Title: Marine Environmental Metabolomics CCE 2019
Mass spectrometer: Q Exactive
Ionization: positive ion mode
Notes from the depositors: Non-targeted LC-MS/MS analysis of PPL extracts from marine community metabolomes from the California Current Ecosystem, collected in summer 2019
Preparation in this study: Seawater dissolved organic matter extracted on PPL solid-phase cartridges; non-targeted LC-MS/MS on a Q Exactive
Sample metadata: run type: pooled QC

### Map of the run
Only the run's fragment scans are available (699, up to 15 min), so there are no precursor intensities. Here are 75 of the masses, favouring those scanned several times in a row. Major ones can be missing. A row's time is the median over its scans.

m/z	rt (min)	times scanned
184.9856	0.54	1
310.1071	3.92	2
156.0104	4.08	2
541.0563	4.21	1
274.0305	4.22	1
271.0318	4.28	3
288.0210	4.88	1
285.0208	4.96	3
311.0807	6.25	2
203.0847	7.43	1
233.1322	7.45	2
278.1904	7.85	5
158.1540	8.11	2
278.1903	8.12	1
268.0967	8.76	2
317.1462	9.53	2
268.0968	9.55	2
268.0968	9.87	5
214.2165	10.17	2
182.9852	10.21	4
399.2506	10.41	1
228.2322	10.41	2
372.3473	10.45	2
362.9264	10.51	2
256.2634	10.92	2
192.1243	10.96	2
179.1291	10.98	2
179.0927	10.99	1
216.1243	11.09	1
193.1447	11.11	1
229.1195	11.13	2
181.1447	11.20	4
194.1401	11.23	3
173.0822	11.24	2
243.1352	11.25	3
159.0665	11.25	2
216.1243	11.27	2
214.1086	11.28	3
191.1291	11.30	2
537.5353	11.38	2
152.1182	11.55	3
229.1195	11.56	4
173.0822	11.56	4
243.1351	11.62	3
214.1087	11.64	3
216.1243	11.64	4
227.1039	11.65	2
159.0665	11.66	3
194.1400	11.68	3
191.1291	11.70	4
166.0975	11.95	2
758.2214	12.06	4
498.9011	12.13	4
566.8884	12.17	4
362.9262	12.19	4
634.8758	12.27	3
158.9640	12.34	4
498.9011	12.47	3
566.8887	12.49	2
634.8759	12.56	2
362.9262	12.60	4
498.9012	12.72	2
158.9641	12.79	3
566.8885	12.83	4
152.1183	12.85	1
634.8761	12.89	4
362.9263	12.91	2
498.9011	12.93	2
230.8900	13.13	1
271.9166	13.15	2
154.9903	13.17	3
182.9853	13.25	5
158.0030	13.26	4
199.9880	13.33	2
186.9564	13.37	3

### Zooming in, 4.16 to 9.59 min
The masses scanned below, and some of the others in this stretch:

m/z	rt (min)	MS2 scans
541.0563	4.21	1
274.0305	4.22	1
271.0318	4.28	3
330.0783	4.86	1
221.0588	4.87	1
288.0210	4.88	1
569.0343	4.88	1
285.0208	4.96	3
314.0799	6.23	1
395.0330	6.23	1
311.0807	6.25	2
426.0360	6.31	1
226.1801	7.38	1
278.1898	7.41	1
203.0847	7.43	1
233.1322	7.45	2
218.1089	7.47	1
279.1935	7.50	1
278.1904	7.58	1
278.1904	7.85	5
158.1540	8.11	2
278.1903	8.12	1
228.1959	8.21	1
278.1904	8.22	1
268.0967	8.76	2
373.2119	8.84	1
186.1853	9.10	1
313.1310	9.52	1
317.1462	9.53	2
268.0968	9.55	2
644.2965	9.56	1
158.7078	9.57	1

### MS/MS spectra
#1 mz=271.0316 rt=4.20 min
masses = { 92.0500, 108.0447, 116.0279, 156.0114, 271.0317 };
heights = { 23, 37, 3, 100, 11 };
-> sulfamethizole, C9H10N4O2S2, [M+H]+, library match (level 2). SMILES Cc1nnc(NS(=O)(=O)c2ccc(N)cc2)s1. (Benzenoids > Benzene and substituted derivatives).
Peak assignments:
  92.0500 = C6H6N+ (piece *c1ccc(N)cc1)
  108.0447 = C6H6NO+
  116.0279 = C3H6N3S+
  156.0114 = C6H6NO2S+ (piece *S(=O)(=O)c1ccc(N)cc1)
  271.0317 = C9H11N4O2S2+ precursor

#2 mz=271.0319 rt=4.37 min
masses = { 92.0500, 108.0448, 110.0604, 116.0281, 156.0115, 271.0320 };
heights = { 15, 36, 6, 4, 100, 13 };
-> [M+H]+ of sulfamethizole (C9H10N4O2S2); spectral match. n1nc(C)sc1NS(=O)(=O)c1ccc(N)cc1. (Benzenoids > Benzene and substituted derivatives).
Peak assignments:
  92.0500 = C6H6N+ (piece *c1ccc(N)cc1)
  108.0448 = C6H6NO+
  110.0604 = C6H8NO+
  116.0281 = C3H6N3S+
  156.0115 = C6H6NO2S+ (piece *S(=O)(=O)c1ccc(N)cc1)
  271.0320 = C9H11N4O2S2+ precursor

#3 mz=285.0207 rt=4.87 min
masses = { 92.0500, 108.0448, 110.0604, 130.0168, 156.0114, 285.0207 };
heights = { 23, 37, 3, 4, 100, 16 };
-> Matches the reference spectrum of Sulfachloropyridazine. Formula C10H9ClN4O2S, ion [M+H]+, structure Nc1ccc(S(=O)(=O)Nc2ccc(Cl)nn2)cc1. Compound class: Benzenoids / Benzene and substituted derivatives.
Peak assignments:
  92.0500 = C6H6N+ (piece *c1ccc(N)cc1)
  108.0448 = C6H6NO+
  110.0604 = C6H8NO+
  130.0168 = C4H5ClN3+ (piece *Nc1ccc(Cl)nn1)
  156.0114 = C6H6NO2S+ (piece *S(=O)(=O)c1ccc(N)cc1)
  285.0207 = C10H10ClN4O2S+ precursor

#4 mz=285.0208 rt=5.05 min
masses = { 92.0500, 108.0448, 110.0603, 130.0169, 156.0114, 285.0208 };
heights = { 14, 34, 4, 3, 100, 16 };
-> [M+H]+, C10H9ClN4O2S, Nc1ccc(S(=O)(=O)Nc2ccc(Cl)nn2)cc1, Sulfachloropyridazine [level 2]. (Benzenoids > Benzene and substituted derivatives).
Peak assignments:
  92.0500 = C6H6N+ (piece *c1ccc(N)cc1)
  108.0448 = C6H6NO+
  110.0603 = C6H8NO+
  130.0169 = C4H5ClN3+ (piece *Nc1ccc(Cl)nn1)
  156.0114 = C6H6NO2S+ (piece *S(=O)(=O)c1ccc(N)cc1)
  285.0208 = C10H10ClN4O2S+ precursor

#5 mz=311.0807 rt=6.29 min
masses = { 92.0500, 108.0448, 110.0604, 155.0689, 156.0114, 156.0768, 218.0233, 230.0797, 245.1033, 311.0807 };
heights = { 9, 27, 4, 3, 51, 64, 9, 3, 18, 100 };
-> Neutral formula C12H14N4O4S ([M+H]+); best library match Sulfadimethoxine, SMILES COc1cc(NS(=O)(=O)c2ccc(N)cc2)nc(OC)n1. Class: Benzenoids / Benzene and substituted derivatives.
Peak assignments:
  92.0500 = C6H6N+ (piece *c1ccc(N)cc1)
  108.0448 = C6H6NO+
  110.0604 = C6H8NO+
  156.0114 = C6H6NO2S+ (piece *S(=O)(=O)c1ccc(N)cc1)
  156.0768 = C6H10N3O2+ (piece *Nc1cc(OC)nc(OC)n1)
  218.0233 = C6H8N3O4S+ (piece *S(=O)(=O)Nc1cc(OC)nc(OC)n1)
  245.1033 = C12H13N4O2+ (H2O2S lost)
  311.0807 = C12H15N4O4S+ precursor

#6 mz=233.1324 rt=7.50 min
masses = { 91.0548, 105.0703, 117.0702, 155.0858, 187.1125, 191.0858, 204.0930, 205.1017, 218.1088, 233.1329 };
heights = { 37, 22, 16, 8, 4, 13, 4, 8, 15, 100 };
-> Ion formula C18H17+; adduct and structure open. Estimated probability 1.00.
Peak assignments:
  91.0548 = C7H7+
  105.0703 = C8H9+
  117.0702 = C9H9+
  155.0858 = C12H11+ (C6H6 lost)
  191.0858 = C15H11+ (C3H6 lost)
  205.1017 = C16H13+ (C2H4 lost)
  218.1088 = C17H14+•
  233.1329 = C18H17+ precursor

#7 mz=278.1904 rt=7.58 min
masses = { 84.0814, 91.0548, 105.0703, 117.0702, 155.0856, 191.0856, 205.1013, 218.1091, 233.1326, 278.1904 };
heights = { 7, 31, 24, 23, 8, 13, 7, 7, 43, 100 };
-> Amitriptyline, C20H23N, [M+H]+, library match (level 2). SMILES CN(C)CCC=C1c2ccccc2CCc2ccccc21. (Benzenoids > Dibenzocycloheptenes).
Peak assignments:
  84.0814 = C5H10N+
  91.0548 = C7H7+ benzyl/tropylium
  105.0703 = C8H9+
  117.0702 = C9H9+
  155.0856 = C12H11+
  191.0856 = C15H11+ (C5H13N lost)
  205.1013 = C16H13+ (piece *C=C1c2ccccc2CCc2ccccc21)
  218.1091 = C17H14+•
  233.1326 = C18H17+ (C2H7N lost)
  278.1904 = C20H24N+ precursor

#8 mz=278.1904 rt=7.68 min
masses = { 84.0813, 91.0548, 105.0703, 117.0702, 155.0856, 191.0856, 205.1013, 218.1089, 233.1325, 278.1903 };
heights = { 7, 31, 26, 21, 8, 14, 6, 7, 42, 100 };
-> [M+H]+ of Amitriptyline (C20H23N); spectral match. CN(C)CCC=C1c2ccccc2CCc2ccccc21. Class: Benzenoids > Dibenzocycloheptenes.
Peak assignments:
  84.0813 = C5H10N+
  91.0548 = C7H7+ benzyl/tropylium
  105.0703 = C8H9+
  117.0702 = C9H9+
  155.0856 = C12H11+
  191.0856 = C15H11+ (C5H13N lost)
  205.1013 = C16H13+ (piece *C=C1c2ccccc2CCc2ccccc21)
  218.1089 = C17H14+•
  233.1325 = C18H17+ (C2H7N lost)
  278.1903 = C20H24N+ precursor

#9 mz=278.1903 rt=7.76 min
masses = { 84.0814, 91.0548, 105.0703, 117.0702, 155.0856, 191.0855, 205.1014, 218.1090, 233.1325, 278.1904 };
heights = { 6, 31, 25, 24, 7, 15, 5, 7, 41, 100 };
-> Ion formula C20H24N+; adduct and structure open. Estimated probability 1.00. Likely class: Dibenzocycloheptenes.
Peak assignments:
  84.0814 = C5H10N+
  91.0548 = C7H7+
  105.0703 = C8H9+
  117.0702 = C9H9+
  155.0856 = C12H11+
  191.0855 = C15H11+ (C5H13N lost)
  205.1014 = C16H13+ (C4H11N lost)
  218.1090 = C17H14+•
  233.1325 = C18H17+ (C2H7N lost)
  278.1904 = C20H24N+ precursor

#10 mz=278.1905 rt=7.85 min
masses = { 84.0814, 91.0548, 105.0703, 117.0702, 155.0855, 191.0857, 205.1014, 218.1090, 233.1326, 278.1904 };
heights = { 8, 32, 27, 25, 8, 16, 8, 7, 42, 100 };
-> [M+H]+, C20H23N, CN(C)CCC=C1c2ccccc2CCc2ccccc21, Amitriptyline [level 2]. Belongs to Benzenoids / Dibenzocycloheptenes.
Peak assignments:
  84.0814 = C5H10N+
  91.0548 = C7H7+ benzyl/tropylium
  105.0703 = C8H9+
  117.0702 = C9H9+
  155.0855 = C12H11+
  191.0857 = C15H11+ (C5H13N lost)
  205.1014 = C16H13+ (piece *C=C1c2ccccc2CCc2ccccc21)
  218.1090 = C17H14+•
  233.1326 = C18H17+ (C2H7N lost)
  278.1904 = C20H24N+ precursor

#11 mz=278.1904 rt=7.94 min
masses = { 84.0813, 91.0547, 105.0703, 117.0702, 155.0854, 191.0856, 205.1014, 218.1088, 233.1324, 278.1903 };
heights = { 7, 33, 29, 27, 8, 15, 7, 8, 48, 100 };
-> Ion formula C20H24N+; adduct and structure open. Estimated probability 1.00. Likely class: Dibenzocycloheptenes.
Peak assignments:
  84.0813 = C5H10N+
  91.0547 = C7H7+
  105.0703 = C8H9+
  117.0702 = C9H9+
  155.0854 = C12H11+
  191.0856 = C15H11+ (C5H13N lost)
  205.1014 = C16H13+ (C4H11N lost)
  218.1088 = C17H14+•
  233.1324 = C18H17+ (C2H7N lost)
  278.1903 = C20H24N+ precursor

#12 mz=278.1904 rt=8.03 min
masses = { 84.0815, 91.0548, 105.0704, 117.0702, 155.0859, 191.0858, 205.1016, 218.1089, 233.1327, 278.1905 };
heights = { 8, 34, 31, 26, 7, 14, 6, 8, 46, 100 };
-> Ion formula C20H24N+; adduct and structure open. Estimated probability 1.00. Likely class: Dibenzocycloheptenes.
Peak assignments:
  84.0815 = C5H10N+
  91.0548 = C7H7+
  105.0704 = C8H9+
  117.0702 = C9H9+
  155.0859 = C12H11+
  191.0858 = C15H11+ (C5H13N lost)
  205.1016 = C16H13+ (C4H11N lost)
  218.1089 = C17H14+•
  233.1327 = C18H17+ (C2H7N lost)
  278.1905 = C20H24N+ precursor

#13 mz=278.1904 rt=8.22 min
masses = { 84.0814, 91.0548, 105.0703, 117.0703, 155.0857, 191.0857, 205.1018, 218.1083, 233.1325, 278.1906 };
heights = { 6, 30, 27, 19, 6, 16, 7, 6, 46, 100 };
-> Neutral formula C20H23N ([M+H]+); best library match Amitriptyline, SMILES c1cccc2c1C(=CCCN(C)C)c1ccccc1CC2. Belongs to Dibenzocycloheptenes.
Peak assignments:
  84.0814 = C5H10N+
  91.0548 = C7H7+ benzyl/tropylium
  105.0703 = C8H9+
  117.0703 = C9H9+
  155.0857 = C12H11+
  191.0857 = C15H11+ (C5H13N lost)
  205.1018 = C16H13+ (piece *C=C1c2ccccc2CCc2ccccc21)
  233.1325 = C18H17+ (C2H7N lost)
  278.1906 = C20H24N+ precursor

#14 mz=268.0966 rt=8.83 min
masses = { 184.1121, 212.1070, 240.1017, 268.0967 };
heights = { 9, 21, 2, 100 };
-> Ion formula C16H14NO3+; adduct and structure open. Estimated probability 1.00. Likely class: Coumarins and derivatives.
Peak assignments:
  184.1121 = C13H14N+ (C3O3 lost)
  212.1070 = C14H14NO+ (C2O2 lost)
  268.0967 = C16H14NO3+ precursor

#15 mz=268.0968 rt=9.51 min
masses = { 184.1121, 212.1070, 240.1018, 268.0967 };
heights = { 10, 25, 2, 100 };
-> Ion formula C16H14NO3+; adduct and structure open. Estimated probability 1.00. Likely class: Coumarins and derivatives.
Peak assignments:
  184.1121 = C13H14N+ (C3O3 lost)
  212.1070 = C14H14NO+ (C2O2 lost)
  268.0967 = C16H14NO3+ precursor

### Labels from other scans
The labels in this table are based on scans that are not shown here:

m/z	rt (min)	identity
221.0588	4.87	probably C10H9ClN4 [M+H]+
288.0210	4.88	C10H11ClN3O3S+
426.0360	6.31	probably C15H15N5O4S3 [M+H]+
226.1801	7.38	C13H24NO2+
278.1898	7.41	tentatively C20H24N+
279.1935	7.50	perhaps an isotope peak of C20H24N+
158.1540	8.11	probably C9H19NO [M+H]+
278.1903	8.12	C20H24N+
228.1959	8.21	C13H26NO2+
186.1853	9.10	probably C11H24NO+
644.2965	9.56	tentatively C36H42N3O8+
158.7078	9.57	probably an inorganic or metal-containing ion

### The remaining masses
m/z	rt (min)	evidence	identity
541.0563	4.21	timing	probably [2M+H]+ of the molecule that gives 271.0318 (putatively sulfamethizole), often an added standard
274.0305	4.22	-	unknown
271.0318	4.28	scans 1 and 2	putatively sulfamethizole, C9H10N4O2S2 [M+H]+, often an added standard
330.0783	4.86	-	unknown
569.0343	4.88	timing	probably [2M+H]+ of the molecule that gives 285.0208 (putatively Sulfachloropyridazine), often an added standard
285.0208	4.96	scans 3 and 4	putatively Sulfachloropyridazine, C10H9ClN4O2S [M+H]+, often an added standard
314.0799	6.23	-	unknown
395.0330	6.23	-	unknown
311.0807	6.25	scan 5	putatively Sulfadimethoxine, C12H14N4O4S [M+H]+, often an added standard
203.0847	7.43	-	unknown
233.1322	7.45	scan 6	C18H17+
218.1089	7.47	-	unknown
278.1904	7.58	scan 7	putatively Amitriptyline, C20H23N [M+H]+
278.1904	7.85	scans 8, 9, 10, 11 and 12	putatively Amitriptyline, C20H23N [M+H]+
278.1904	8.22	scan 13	putatively Amitriptyline, C20H23N [M+H]+
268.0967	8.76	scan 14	C16H14NO3+
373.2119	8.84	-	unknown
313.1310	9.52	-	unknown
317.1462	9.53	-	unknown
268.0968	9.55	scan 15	C16H14NO3+

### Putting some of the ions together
- At 4.28 min, 2 masses probably come from one molecule, putatively sulfamethizole (C9H10N4O2S2), often an added standard: 271.0318 [M+H]+ and 541.0563 [2M+H]+.
- At 4.96 min, 2 masses probably come from one molecule, putatively Sulfachloropyridazine (C10H9ClN4O2S), often an added standard: 285.0208 [M+H]+ and 569.0343 [2M+H]+.